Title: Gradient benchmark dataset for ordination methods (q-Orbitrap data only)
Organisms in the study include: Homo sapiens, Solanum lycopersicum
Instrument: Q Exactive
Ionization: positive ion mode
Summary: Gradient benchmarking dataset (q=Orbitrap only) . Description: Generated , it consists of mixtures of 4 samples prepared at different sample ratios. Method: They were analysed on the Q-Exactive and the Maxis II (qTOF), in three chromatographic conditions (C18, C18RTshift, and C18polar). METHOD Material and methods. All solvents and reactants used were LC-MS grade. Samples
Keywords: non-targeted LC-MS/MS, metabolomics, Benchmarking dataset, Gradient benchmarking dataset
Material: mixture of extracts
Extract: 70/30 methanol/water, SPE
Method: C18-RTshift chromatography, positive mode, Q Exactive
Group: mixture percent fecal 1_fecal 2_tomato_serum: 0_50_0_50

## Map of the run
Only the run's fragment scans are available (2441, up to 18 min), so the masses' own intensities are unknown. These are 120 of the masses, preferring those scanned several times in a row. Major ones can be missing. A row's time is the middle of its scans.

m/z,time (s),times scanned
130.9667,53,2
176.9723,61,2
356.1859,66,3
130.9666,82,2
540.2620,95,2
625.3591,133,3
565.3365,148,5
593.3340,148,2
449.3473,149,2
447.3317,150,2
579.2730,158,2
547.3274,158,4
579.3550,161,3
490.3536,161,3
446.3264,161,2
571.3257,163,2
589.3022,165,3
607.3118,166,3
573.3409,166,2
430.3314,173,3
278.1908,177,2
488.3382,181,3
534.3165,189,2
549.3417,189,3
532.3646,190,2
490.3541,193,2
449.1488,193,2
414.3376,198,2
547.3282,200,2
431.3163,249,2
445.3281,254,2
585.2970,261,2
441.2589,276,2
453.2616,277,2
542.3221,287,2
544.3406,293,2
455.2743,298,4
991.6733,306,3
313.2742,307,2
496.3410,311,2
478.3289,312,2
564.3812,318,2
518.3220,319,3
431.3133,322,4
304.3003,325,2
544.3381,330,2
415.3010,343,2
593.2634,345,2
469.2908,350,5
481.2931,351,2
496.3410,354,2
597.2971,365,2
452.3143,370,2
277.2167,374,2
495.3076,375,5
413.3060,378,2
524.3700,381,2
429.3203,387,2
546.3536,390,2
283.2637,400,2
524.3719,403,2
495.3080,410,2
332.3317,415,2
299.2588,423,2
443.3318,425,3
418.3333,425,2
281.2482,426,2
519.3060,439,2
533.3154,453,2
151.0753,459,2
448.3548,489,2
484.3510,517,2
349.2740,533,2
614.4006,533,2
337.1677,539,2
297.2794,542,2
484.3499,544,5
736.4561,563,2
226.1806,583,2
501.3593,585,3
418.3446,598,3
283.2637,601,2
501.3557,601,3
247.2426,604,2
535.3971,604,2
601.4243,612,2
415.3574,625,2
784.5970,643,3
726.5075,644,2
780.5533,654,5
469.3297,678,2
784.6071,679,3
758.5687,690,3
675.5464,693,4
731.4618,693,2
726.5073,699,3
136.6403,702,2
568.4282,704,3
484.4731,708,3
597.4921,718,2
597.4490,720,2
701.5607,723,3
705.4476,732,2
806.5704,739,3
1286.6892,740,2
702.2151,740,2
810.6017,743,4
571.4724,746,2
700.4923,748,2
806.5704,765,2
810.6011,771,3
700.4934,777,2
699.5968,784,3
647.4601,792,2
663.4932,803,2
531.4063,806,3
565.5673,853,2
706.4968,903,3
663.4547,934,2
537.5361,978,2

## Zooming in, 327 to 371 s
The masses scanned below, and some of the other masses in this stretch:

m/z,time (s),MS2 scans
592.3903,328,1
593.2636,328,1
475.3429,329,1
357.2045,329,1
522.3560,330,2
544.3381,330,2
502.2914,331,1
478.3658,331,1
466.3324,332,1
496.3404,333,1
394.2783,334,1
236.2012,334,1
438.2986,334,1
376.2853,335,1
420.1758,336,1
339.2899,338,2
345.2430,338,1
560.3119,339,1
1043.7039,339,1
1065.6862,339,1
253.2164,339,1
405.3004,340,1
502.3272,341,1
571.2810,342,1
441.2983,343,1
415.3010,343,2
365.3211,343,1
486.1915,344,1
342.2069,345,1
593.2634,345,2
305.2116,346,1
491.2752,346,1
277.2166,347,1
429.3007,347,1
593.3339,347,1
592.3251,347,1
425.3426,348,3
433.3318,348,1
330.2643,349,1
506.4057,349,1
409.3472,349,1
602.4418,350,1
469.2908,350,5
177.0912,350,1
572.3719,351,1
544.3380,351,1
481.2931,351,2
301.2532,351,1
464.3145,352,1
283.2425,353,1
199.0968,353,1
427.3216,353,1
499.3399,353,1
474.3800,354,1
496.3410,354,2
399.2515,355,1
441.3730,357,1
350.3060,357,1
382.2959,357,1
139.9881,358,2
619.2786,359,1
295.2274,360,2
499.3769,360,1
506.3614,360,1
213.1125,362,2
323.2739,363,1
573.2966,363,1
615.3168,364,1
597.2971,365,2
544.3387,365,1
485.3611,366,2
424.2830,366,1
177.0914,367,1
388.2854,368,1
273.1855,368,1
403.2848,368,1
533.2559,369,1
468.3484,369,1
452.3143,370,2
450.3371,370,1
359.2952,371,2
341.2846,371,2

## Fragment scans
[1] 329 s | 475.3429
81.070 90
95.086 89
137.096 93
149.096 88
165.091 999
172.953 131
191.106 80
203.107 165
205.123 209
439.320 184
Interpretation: Composition C29H47O5+; not identified further. Likely class: Prenol lipids.
Fragment ions:
  81.070: C6H9+
  95.086: C7H11+
  137.096: C9H13O+
  149.096: C10H13O+
  165.091: C10H13O2+
  191.106: C12H15O2+
  203.107: C13H15O2+
  205.123: C13H17O2+
  439.320: C29H43O3+

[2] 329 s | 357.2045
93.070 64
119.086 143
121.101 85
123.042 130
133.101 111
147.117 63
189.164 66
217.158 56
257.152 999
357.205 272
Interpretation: Likely formula C20H30O4 ([M+Na]+, ion C20H30NaO4+).
Fragment ions:
  93.070: C7H9+
  119.086: C9H11+
  123.042: C5H8NaO2+
  133.101: C10H13+
  147.117: C11H15+
  189.164: C14H21+
  217.158: C15H21O+
  257.152: C15H22NaO2+
  357.205: precursor

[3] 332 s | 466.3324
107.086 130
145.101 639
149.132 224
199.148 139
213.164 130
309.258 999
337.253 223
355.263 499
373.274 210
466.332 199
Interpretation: Composition C30H44NO3+; not identified further. Likely class: Steroids and steroid derivatives.
Fragment ions:
  107.086: C8H11+
  145.101: C11H13+
  149.132: C11H17+
  199.148: C15H19+
  213.164: C16H21+
  309.258: C23H33+
  337.253: C24H33O+
  355.263: C24H35O2+
  373.274: C24H37O3+
  466.332: precursor

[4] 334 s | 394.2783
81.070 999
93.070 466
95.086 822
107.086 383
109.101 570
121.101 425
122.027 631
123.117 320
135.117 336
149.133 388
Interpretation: [M+H]+ of C23H39NO2S; best candidate, uncertain: S-geranylgeranyl-cysteine, CC(C)=CCCC(C)=CCCC(C)=CCCC(C)=CCSCC(N)C(=O)O. Likely class: Prenol lipids.
Possible structures for C23H39NO2S [M+H]+ (probability):
  S-geranylgeranyl-cysteine, CC(C)=CCCC(C)=CCCC(C)=CCCC(C)=CCSCC(N)C(=O)O (58%)
  CC(C)=CCCC(C)=CCC(C=C(C)CCC=C(C)C)SCC(N)C(=O)O (6%)
  CC(C)=CCCC(C)=CCCC(C)=CCCC(C)=CCNC(CS)C(=O)O (5%)
  CC(C)=CCCC(C)=CCCC(C)=CCCC(C)=CCOC(=O)C(N)CS (3%)
  not listed (28%)
Fragment ions:
  81.070: C6H9+
  93.070: C7H9+
  95.086: C7H11+
  107.086: C8H11+
  109.101: C8H13+
  122.027: C3H8NO2S+
  123.117: C9H15+
  135.117: C10H15+
  149.133: C11H17+

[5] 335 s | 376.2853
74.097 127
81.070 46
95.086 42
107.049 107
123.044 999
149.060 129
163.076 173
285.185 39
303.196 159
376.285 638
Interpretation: Composition C23H38NO3+; not identified further. Likely class: Phenols.
Fragment ions:
  74.097: C4H12N+
  81.070: C6H9+
  95.086: C7H11+
  107.049: C7H7O+
  123.044: C7H7O2+
  149.060: C9H9O2+
  163.076: C10H11O2+
  303.196: C19H27O3+
  376.285: precursor

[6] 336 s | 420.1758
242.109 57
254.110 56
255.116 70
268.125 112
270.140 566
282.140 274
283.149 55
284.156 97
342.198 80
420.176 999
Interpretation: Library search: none. Formula candidates: C21H27FN3O3S+, score 0.12.

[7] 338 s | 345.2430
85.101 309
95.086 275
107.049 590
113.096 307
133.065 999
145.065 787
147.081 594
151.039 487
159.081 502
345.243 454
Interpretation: Composition C22H33O3+; not identified further.
Fragment ions:
  85.101: C6H13+
  95.086: C7H11+
  107.049: C7H7O+
  113.096: C7H13O+
  133.065: C9H9O+
  145.065: C10H9O+
  147.081: C10H11O+
  151.039: C8H7O3+
  159.081: C11H11O+
  345.243: precursor

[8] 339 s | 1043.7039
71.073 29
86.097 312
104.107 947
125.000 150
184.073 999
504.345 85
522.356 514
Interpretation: Composition C52H105N2O14P2+; not identified further. Likely class: Glycerophospholipids.
Fragment ions:
  86.097: C5H12N+
  104.107: C5H14NO+
  125.000: C2H6O4P+
  184.073: C5H15NO4P+
  504.345: C26H51NO6P+

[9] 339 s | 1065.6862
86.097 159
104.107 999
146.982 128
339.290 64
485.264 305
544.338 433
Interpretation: Composition C52H104N2NaO14P2+; not identified further. Likely class: Glycerophospholipids.
Fragment ions:
  86.097: C5H12N+
  104.107: C5H14NO+
  146.982: C2H5NaO4P+

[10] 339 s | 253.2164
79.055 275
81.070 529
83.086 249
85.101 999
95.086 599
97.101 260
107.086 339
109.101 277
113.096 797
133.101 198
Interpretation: Composition C16H29O2+; not identified further. Likely class: Fatty Acyls.
Possible structures for C16H30O3 [M+H-H2O]+ (probability):
  10-keto palmitic acid, CCCCCCC(=O)CCCCCCCCC(=O)O (34%)
  not listed (66%)
Fragment ions:
  79.055: C6H7+
  81.070: C6H9+
  83.086: C6H11+
  85.101: C6H13+
  95.086: C7H11+
  97.101: C7H13+
  107.086: C8H11+
  109.101: C8H13+
  113.096: C7H13O+
  133.101: C10H13+

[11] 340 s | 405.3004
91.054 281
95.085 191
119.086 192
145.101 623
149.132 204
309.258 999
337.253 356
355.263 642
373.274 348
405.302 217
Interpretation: C25H40O4, seen as [M+H]+. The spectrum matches methyl (3alpha)-3-hydroxy-12-oxocholan-24-oate, COC(=O)CCC(C)C1CCC2C3CCC4CC(O)CCC4(C)C3CC(=O)C12C (MSI level 2). Class: Lipids and lipid-like molecules / Steroids and steroid derivatives.
Fragment ions:
  91.054: C7H7+
  95.085: C7H11+
  119.086: C9H11+
  145.101: C11H13+
  149.132: C11H17+
  309.258: C23H33+
  337.253: C24H33O+
  355.263: C24H35O2+
  373.274: C24H37O3+
  405.302: precursor

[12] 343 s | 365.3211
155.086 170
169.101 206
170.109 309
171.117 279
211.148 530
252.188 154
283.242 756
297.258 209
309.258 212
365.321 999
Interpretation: Ion formula probably C27H41+.
Fragment ions:
  155.086: C12H11+
  169.101: C13H13+
  170.109: C13H14+•
  171.117: C13H15+
  211.148: C16H19+
  252.188: C19H24+•
  283.242: C21H31+
  297.258: C22H33+
  309.258: C23H33+
  365.321: precursor

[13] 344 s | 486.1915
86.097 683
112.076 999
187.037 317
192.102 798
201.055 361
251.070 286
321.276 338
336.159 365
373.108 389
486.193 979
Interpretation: Ion formula probably C29H28NO6+.
Fragment ions:
  86.097: C5H12N+
  112.076: C6H10NO+
  192.102: C11H14NO2+
  201.055: C12H9O3+
  251.070: C16H11O3+
  336.159: C21H22NO3+
  373.108: C23H17O5+
  486.193: precursor

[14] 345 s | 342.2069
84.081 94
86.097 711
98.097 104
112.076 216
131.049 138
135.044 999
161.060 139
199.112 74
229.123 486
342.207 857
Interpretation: Composition C21H28NO3+; not identified further. Likely class: Benzodioxoles.
Fragment ions:
  84.081: C5H10N+
  86.097: C5H12N+
  98.097: C6H12N+
  112.076: C6H10NO+
  131.049: C9H7O+
  135.044: C8H7O2+
  161.060: C10H9O2+
  199.112: C14H15O+
  229.123: C15H17O2+
  342.207: precursor

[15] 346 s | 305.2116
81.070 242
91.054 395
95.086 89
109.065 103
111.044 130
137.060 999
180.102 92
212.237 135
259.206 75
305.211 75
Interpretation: Composition C19H29O3+; not identified further.
Fragment ions:
  81.070: C6H9+
  91.054: C7H7+
  95.086: C7H11+
  109.065: C7H9O+
  111.044: C6H7O2+
  137.060: C8H9O2+
  259.206: C18H27O+
  305.211: precursor

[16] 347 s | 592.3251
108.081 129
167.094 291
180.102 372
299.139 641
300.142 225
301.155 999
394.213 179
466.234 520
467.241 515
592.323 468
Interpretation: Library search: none. No confident formula. Small ions: 108.081 C7H10N+.

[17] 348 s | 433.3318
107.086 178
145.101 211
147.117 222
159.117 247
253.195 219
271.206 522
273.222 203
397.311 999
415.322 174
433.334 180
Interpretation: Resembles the [M+H]+ spectrum of Hecogenin (CC1CCC2(OC1)OC1CC3C4CCC5CC(O)CCC5(C)C4CC(=O)C3(C)C1C2C, m/z 431.3156); the precursor differs by +H2. So [M+H]+ of C27H44O4. The formula is firmer than the structure.
Fragment ions:
  107.086: C8H11+
  145.101: C11H13+
  147.117: C11H15+
  159.117: C12H15+
  271.206: C19H27O+
  397.311: C27H41O2+
  415.322: C27H43O3+
  433.334: precursor

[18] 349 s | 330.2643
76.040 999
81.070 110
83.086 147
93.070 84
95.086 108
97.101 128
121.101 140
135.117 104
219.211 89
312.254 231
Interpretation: Likely formula C18H35NO4 ([M+H]+, ion C18H36NO4+). Likely class: Carboxylic acids and derivatives.
Fragment ions:
  76.040: C2H6NO2+
  81.070: C6H9+
  83.086: C6H11+
  93.070: C7H9+
  95.086: C7H11+
  97.101: C7H13+
  135.117: C10H15+
  219.211: C16H27+
  312.254: C18H34NO3+

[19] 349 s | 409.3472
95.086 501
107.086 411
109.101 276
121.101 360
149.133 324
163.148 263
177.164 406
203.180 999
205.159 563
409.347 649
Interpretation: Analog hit: Katonic acid | CC1(C(=O)O)CCC2(C)CCC3(C)C(=CCC4C5(C)CCC(O)C(C)(C)C5CCC43C)C2C1 | [M+H-H2O]+ | delta -30.0106 | -CH2O. That gives C29H45O+. The link is tentative.
Fragment ions:
  95.086: C7H11+
  107.086: C8H11+
  109.101: C8H13+
  149.133: C11H17+
  163.148: C12H19+
  177.164: C13H21+
  203.180: C15H23+
  205.159: C14H21O+
  409.347: precursor

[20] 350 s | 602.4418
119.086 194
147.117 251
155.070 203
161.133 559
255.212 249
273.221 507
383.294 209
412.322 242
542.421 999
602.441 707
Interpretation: Ion formula probably C36H60NO6+.
Possible structures for C36H59NO6 [M+H]+ (probability):
  CC(=O)OC1CC23COCC(C)(C1OCC(C)(C)N)C2CCC1C3=CCC2(C)C(C(=O)O)C(C)(C(C)C(C)C)CCC12C (7%)
  CC(=O)OC1CC23COCC(C)(C1OCCCCN)C2CCC1C3=CCC2(C)C(C(=O)O)C(C)(C(C)C(C)C)CCC12C (4%)
  CC(=O)OC1CC23COCC(C)(C1OCC(C)CN)C2CCC1C3=CCC2(C)C(C(=O)O)C(C)(C(C)C(C)C)CCC12C (4%)
  not listed (85%)
Fragment ions:
  119.086: C9H11+
  147.117: C11H15+
  155.070: C8H11O3+
  161.133: C12H17+
  255.212: C19H27+
  273.221: C19H29O+
  383.294: C26H39O2+
  412.322: C27H42NO2+
  542.421: C34H56NO4+
  602.441: precursor

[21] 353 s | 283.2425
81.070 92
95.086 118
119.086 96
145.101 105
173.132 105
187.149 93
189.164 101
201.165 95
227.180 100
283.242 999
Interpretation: Ion formula probably C21H31+.
Possible structures (probability):
  Allylestrenol, C=CCC1(O)CCC2C3CCC4=CCCCC4C3CCC21C as [M+H-H2O]+ (22%)
  C=C1CCC(=CC=C2CCCC3(C)C(C)CCC23)C(=C)C1 as [M+H]+ (4%)
  C=C(C)C1CCC2(C)C(=C(C)C=C3CCC4CCC32C4)C1 as [M+H]+ (3%)
  not listed (71%)
Fragment ions:
  81.070: C6H9+
  95.086: C7H11+
  119.086: C9H11+
  145.101: C11H13+
  173.132: C13H17+
  187.149: C14H19+
  189.164: C14H21+
  201.165: C15H21+
  227.180: C17H23+
  283.242: precursor

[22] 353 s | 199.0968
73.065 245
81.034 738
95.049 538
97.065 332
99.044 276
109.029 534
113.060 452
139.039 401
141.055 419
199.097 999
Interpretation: Likely formula C10H14O4 ([M+H]+, ion C10H15O4+).
Possible structures for C10H14O4 [M+H]+ (probability):
  2-[5-(methoxymethyl)furan-2-yl]-1,3-dioxane, COCc1ccc(C2OCCCO2)o1 (12%)
  not listed (88%)
Fragment ions:
  73.065: C4H9O+
  81.034: C5H5O+
  95.049: C6H7O+
  97.065: C6H9O+
  99.044: C5H7O2+
  109.029: C6H5O2+
  113.060: C6H9O2+
  139.039: C7H7O3+
  141.055: C7H9O3+
  199.097: precursor

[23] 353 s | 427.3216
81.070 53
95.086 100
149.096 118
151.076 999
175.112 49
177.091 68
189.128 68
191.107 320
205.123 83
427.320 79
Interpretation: Composition C28H43O3+; not identified further. Likely class: Prenol lipids.
Possible structures for C28H42O3 [M+H]+ (probability):
  13'-Hydroxy-gamma-tocotrienol, CC(=CCCC(C)=CCCC(C)=CCCC1(C)CCc2cc(O)c(C)c(C)c2O1)CO (12%)
  not listed (88%)
Fragment ions:
  81.070: C6H9+
  95.086: C7H11+
  149.096: C10H13O+
  151.076: C9H11O2+
  175.112: C12H15O+
  177.091: C11H13O2+
  189.128: C13H17O+
  191.107: C12H15O2+
  205.123: C13H17O2+
  427.320: precursor

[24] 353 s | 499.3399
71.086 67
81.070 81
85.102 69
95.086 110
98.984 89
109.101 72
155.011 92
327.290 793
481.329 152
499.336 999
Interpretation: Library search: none. Formula candidates: C29H48NaO5+, score 0.67; C24H52O8P+, score 0.12. Top candidate: [M+Na]+ of C29H48O5. Assuming C29H48NaO5+: assigned ions: 481.329 C29H46NaO4+, 327.290 C20H39O3+, 109.101 C8H13+, 95.086 C7H11+, 85.102 C6H13+, 81.070 C6H9+, 71.086 C5H11+. Precursor loses H2O to 481.329.

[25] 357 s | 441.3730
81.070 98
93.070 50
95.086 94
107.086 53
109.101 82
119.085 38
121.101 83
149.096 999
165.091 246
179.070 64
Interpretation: Ion formula probably C30H49O2+. This spectrum alone may not be enough to confirm it.
Fragment ions:
  81.070: C6H9+
  93.070: C7H9+
  95.086: C7H11+
  107.086: C8H11+
  109.101: C8H13+
  149.096: C10H13O+
  165.091: C10H13O2+

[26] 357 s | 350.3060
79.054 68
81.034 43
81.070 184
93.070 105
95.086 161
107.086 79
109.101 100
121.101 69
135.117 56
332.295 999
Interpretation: Composition C22H40NO2+; not identified further.
Fragment ions:
  79.054: C6H7+
  81.034: C5H5O+
  81.070: C6H9+
  93.070: C7H9+
  95.086: C7H11+
  107.086: C8H11+
  109.101: C8H13+
  135.117: C10H15+
  332.295: C22H38NO+

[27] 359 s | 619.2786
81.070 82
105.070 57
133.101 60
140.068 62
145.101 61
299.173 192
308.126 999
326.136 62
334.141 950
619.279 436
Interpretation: Likely formula C36H40N2O6 ([M+Na]+, ion C36H40N2NaO6+). Likely class: Benzodioxoles. This ion alone may not settle the call.
Fragment ions:
  81.070: C6H9+
  105.070: C8H9+
  133.101: C10H13+
  140.068: C5H11NNaO2+
  145.101: C11H13+
  299.173: C16H24N2NaO2+
  308.126: C17H19NNaO3+
  326.136: C17H21NNaO4+
  334.141: C19H21NNaO3+
  619.279: precursor

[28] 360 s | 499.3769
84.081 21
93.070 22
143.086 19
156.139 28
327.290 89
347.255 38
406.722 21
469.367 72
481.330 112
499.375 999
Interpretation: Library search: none. No confident formula. Precursor loses CH2O to 469.367. Small ions: 156.139 C9H18NO+, 143.086 C11H11+, 93.070 C7H9+, 84.081 C5H10N+. Commonly read as 84.081 (lysine or pipecolate immonium), though other structures fit.

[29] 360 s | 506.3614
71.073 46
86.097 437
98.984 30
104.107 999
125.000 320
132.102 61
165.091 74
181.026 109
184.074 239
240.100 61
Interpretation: Lipid LPC O-18:2 (C26H52NO6P, [M+H]+); chains and positions are not fixed.
Fragment ions:
  86.097: C5H12N+
  104.107: C5H14NO+
  125.000: C2H6O4P+
  132.102: C6H14NO2+
  165.091: C10H13O2+
  181.026: C5H10O5P+
  184.074: C5H15NO4P+
  240.100: C8H19NO5P+

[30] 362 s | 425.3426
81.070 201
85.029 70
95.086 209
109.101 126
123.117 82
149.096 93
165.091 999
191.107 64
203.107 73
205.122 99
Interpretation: Tentatively alpha-Tocotrienol, CC(C)=CCCC(C)=CCCC(C)=CCCC1(C)CCc2c(C)c(O)c(C)c(C)c2O1 or a related isomer (C29H44O2, [M+H]+). Likely class: Prenol lipids.
Possible structures for C29H44O2 [M+H]+ (probability):
  alpha-Tocotrienol, CC(C)=CCCC(C)=CCCC(C)=CCCC1(C)CCc2c(C)c(O)c(C)c(C)c2O1 (38%)
  C=CC(=C(C)CCC=C(C)CCCC(C)C)C1(C)CCc2c(C)c(O)c(C)c(C)c2O1 (3%)
  not listed (59%)
Fragment ions:
  81.070: C6H9+
  85.029: C4H5O2+
  95.086: C7H11+
  109.101: C8H13+
  123.117: C9H15+
  149.096: C10H13O+
  165.091: C10H13O2+
  191.107: C12H15O2+
  203.107: C13H15O2+
  205.122: C13H17O2+

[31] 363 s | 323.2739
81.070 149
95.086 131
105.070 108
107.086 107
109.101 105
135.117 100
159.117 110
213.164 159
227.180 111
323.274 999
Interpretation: Composition C24H35+; not identified further.
Fragment ions:
  81.070: C6H9+
  95.086: C7H11+
  105.070: C8H9+
  107.086: C8H11+
  109.101: C8H13+
  135.117: C10H15+
  159.117: C12H15+
  213.164: C16H21+
  227.180: C17H23+
  323.274: precursor

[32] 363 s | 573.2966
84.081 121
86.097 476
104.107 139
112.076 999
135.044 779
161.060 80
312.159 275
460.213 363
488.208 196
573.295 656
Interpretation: Likely formula C34H40N2O6 ([M+H]+, ion C34H41N2O6+). Likely class: Benzodioxoles.
Fragment ions:
  84.081: C5H10N+
  86.097: C5H12N+
  104.107: C5H14NO+
  112.076: C6H10NO+
  135.044: C8H7O2+
  161.060: C10H9O2+
  312.159: C19H22NO3+
  460.213: C28H30NO5+
  488.208: C29H30NO6+
  573.295: precursor

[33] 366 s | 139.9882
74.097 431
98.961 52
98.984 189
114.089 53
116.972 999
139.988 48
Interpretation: Likely inorganic or metal-containing ion.

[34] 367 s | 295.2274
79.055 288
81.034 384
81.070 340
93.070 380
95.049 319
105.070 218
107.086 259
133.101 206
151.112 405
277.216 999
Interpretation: Likely formula C18H30O3 ([M+H]+, ion C18H31O3+). Likely class: Fatty Acyls.
Fragment ions:
  79.055: C6H7+
  81.034: C5H5O+
  81.070: C6H9+
  93.070: C7H9+
  95.049: C6H7O+
  105.070: C8H9+
  107.086: C8H11+
  133.101: C10H13+
  151.112: C10H15O+
  277.216: C18H29O2+

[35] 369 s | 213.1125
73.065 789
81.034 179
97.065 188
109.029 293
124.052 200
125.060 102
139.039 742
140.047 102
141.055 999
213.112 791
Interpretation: Composition C11H17O4+; not identified further.
Fragment ions:
  73.065: C4H9O+
  81.034: C5H5O+
  97.065: C6H9O+
  109.029: C6H5O2+
  124.052: C7H8O2+•
  125.060: C7H9O2+
  139.039: C7H7O3+
  140.047: C7H8O3+•
  141.055: C7H9O3+
  213.112: precursor

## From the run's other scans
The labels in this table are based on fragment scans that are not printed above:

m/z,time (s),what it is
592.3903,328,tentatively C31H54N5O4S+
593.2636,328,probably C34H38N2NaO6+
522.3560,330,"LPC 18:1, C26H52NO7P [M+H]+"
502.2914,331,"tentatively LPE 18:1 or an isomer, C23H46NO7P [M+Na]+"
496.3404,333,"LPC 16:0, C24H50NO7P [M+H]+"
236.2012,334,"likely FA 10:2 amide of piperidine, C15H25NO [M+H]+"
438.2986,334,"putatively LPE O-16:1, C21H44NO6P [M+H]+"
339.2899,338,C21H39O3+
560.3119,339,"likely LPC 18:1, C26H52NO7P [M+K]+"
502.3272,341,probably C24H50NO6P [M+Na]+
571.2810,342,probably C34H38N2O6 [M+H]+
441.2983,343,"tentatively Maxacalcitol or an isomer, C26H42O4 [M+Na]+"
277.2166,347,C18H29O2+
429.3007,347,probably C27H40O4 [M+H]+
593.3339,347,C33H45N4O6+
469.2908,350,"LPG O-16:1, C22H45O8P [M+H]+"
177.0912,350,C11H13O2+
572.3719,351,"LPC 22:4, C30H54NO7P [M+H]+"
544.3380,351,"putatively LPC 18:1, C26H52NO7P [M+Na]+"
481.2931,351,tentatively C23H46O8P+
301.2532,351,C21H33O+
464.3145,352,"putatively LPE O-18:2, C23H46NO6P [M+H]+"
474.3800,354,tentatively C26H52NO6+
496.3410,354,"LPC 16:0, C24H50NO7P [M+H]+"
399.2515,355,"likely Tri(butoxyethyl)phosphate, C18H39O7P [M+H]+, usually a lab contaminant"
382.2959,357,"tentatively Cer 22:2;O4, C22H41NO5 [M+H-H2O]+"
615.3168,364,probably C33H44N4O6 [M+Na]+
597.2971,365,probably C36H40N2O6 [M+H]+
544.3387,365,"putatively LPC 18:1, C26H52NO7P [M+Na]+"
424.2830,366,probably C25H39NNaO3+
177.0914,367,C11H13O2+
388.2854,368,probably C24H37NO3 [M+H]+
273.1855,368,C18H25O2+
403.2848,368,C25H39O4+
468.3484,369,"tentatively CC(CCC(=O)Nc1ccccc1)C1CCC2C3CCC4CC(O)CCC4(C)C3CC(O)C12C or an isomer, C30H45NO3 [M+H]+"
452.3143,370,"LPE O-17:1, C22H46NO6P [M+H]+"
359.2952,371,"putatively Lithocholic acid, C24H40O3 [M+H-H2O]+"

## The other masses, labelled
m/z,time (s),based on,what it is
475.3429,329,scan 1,C29H47O5+
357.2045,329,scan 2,probably C20H30O4 [M+Na]+
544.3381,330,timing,probably [M+Na]+ of the molecule that gives 522.3560 (LPC 18:1)
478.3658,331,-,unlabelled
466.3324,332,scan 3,C30H44NO3+
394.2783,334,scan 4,"tentatively S-geranylgeranyl-cysteine, C23H39NO2S [M+H]+"
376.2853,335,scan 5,C23H38NO3+
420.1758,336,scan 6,unlabelled
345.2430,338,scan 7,C22H33O3+
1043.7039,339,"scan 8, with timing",probably [2M+H]+ of the molecule that gives 560.3119 (likely LPC 18:1)
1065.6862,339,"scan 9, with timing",probably [2M+Na]+ of the molecule that gives 560.3119 (likely LPC 18:1)
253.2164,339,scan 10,C16H29O2+
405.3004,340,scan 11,"putatively methyl (3alpha)-3-hydroxy-12-oxocholan-24-oate, C25H40O4 [M+H]+"
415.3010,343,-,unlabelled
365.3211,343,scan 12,tentatively C27H41+
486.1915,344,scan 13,tentatively C29H28NO6+
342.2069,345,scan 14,C21H28NO3+
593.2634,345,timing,probably [M+Na]+ of the molecule that gives 571.2810 (C34H38N2O6)
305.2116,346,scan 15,C19H29O3+
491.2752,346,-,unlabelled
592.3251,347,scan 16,unlabelled
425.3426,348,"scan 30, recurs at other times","tentatively alpha-Tocotrienol or an isomer, C29H44O2 [M+H]+ (perhaps background, or a peak's tail)"
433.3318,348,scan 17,probably C27H44O4 [M+H]+
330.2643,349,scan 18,probably C18H35NO4 [M+H]+
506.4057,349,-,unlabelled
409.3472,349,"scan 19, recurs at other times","C29H45O+ (perhaps background, or a peak's tail)"
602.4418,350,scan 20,tentatively C36H60NO6+
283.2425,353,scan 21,tentatively C21H31+
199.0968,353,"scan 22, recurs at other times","probably C10H14O4 [M+H]+ (perhaps background, or a peak's tail)"
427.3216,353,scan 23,C28H43O3+
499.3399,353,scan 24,unlabelled
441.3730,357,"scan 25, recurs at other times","tentatively C30H49O2+ (perhaps background, or a peak's tail)"
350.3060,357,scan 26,C22H40NO2+
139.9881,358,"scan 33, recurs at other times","probably an inorganic or metal-containing ion (perhaps background, or a peak's tail)"
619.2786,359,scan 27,probably C36H40N2O6 [M+Na]+
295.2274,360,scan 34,probably C18H30O3 [M+H]+
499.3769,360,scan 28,unlabelled
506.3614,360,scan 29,"LPC O-18:2, C26H52NO6P [M+H]+"
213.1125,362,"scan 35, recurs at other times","C11H17O4+ (perhaps background, or a peak's tail)"
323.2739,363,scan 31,C24H35+
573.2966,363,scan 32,probably C34H40N2O6 [M+H]+
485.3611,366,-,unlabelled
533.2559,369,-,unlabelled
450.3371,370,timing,probably [M+H-H2O]+ of the molecule that gives 468.3484 (C30H45NO3)
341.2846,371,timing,probably [M+H-2H2O]+ of the molecule that gives 359.2952 (putatively Lithocholic acid)

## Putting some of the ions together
- At 330 s, 2 masses probably come from one molecule, LPC 18:1 (C26H52NO7P): 522.3560 [M+H]+ and 544.3381 [M+Na]+.
- At 339 s, 3 masses probably come from one molecule, likely LPC 18:1 (C26H52NO7P): 560.3119 [M+K]+, 1043.7039 [2M+H]+ and 1065.6862 [2M+Na]+.
- At 342 s, 2 masses probably come from one molecule, C34H38N2O6: 571.2810 [M+H]+ and 593.2634 [M+Na]+.
- At 369 s, 2 masses probably come from one molecule, tentatively CC(CCC(=O)Nc1ccccc1)C1CCC2C3CCC4CC(O)CCC4(C)C3CC(O)C12C or an isomer (C30H45NO3): 468.3484 [M+H]+ and 450.3371 [M+H-H2O]+.
- At 371 s, 2 masses probably come from one molecule, putatively Lithocholic acid (C24H40O3): 359.2952 [M+H-H2O]+ and 341.2846 [M+H-2H2O]+.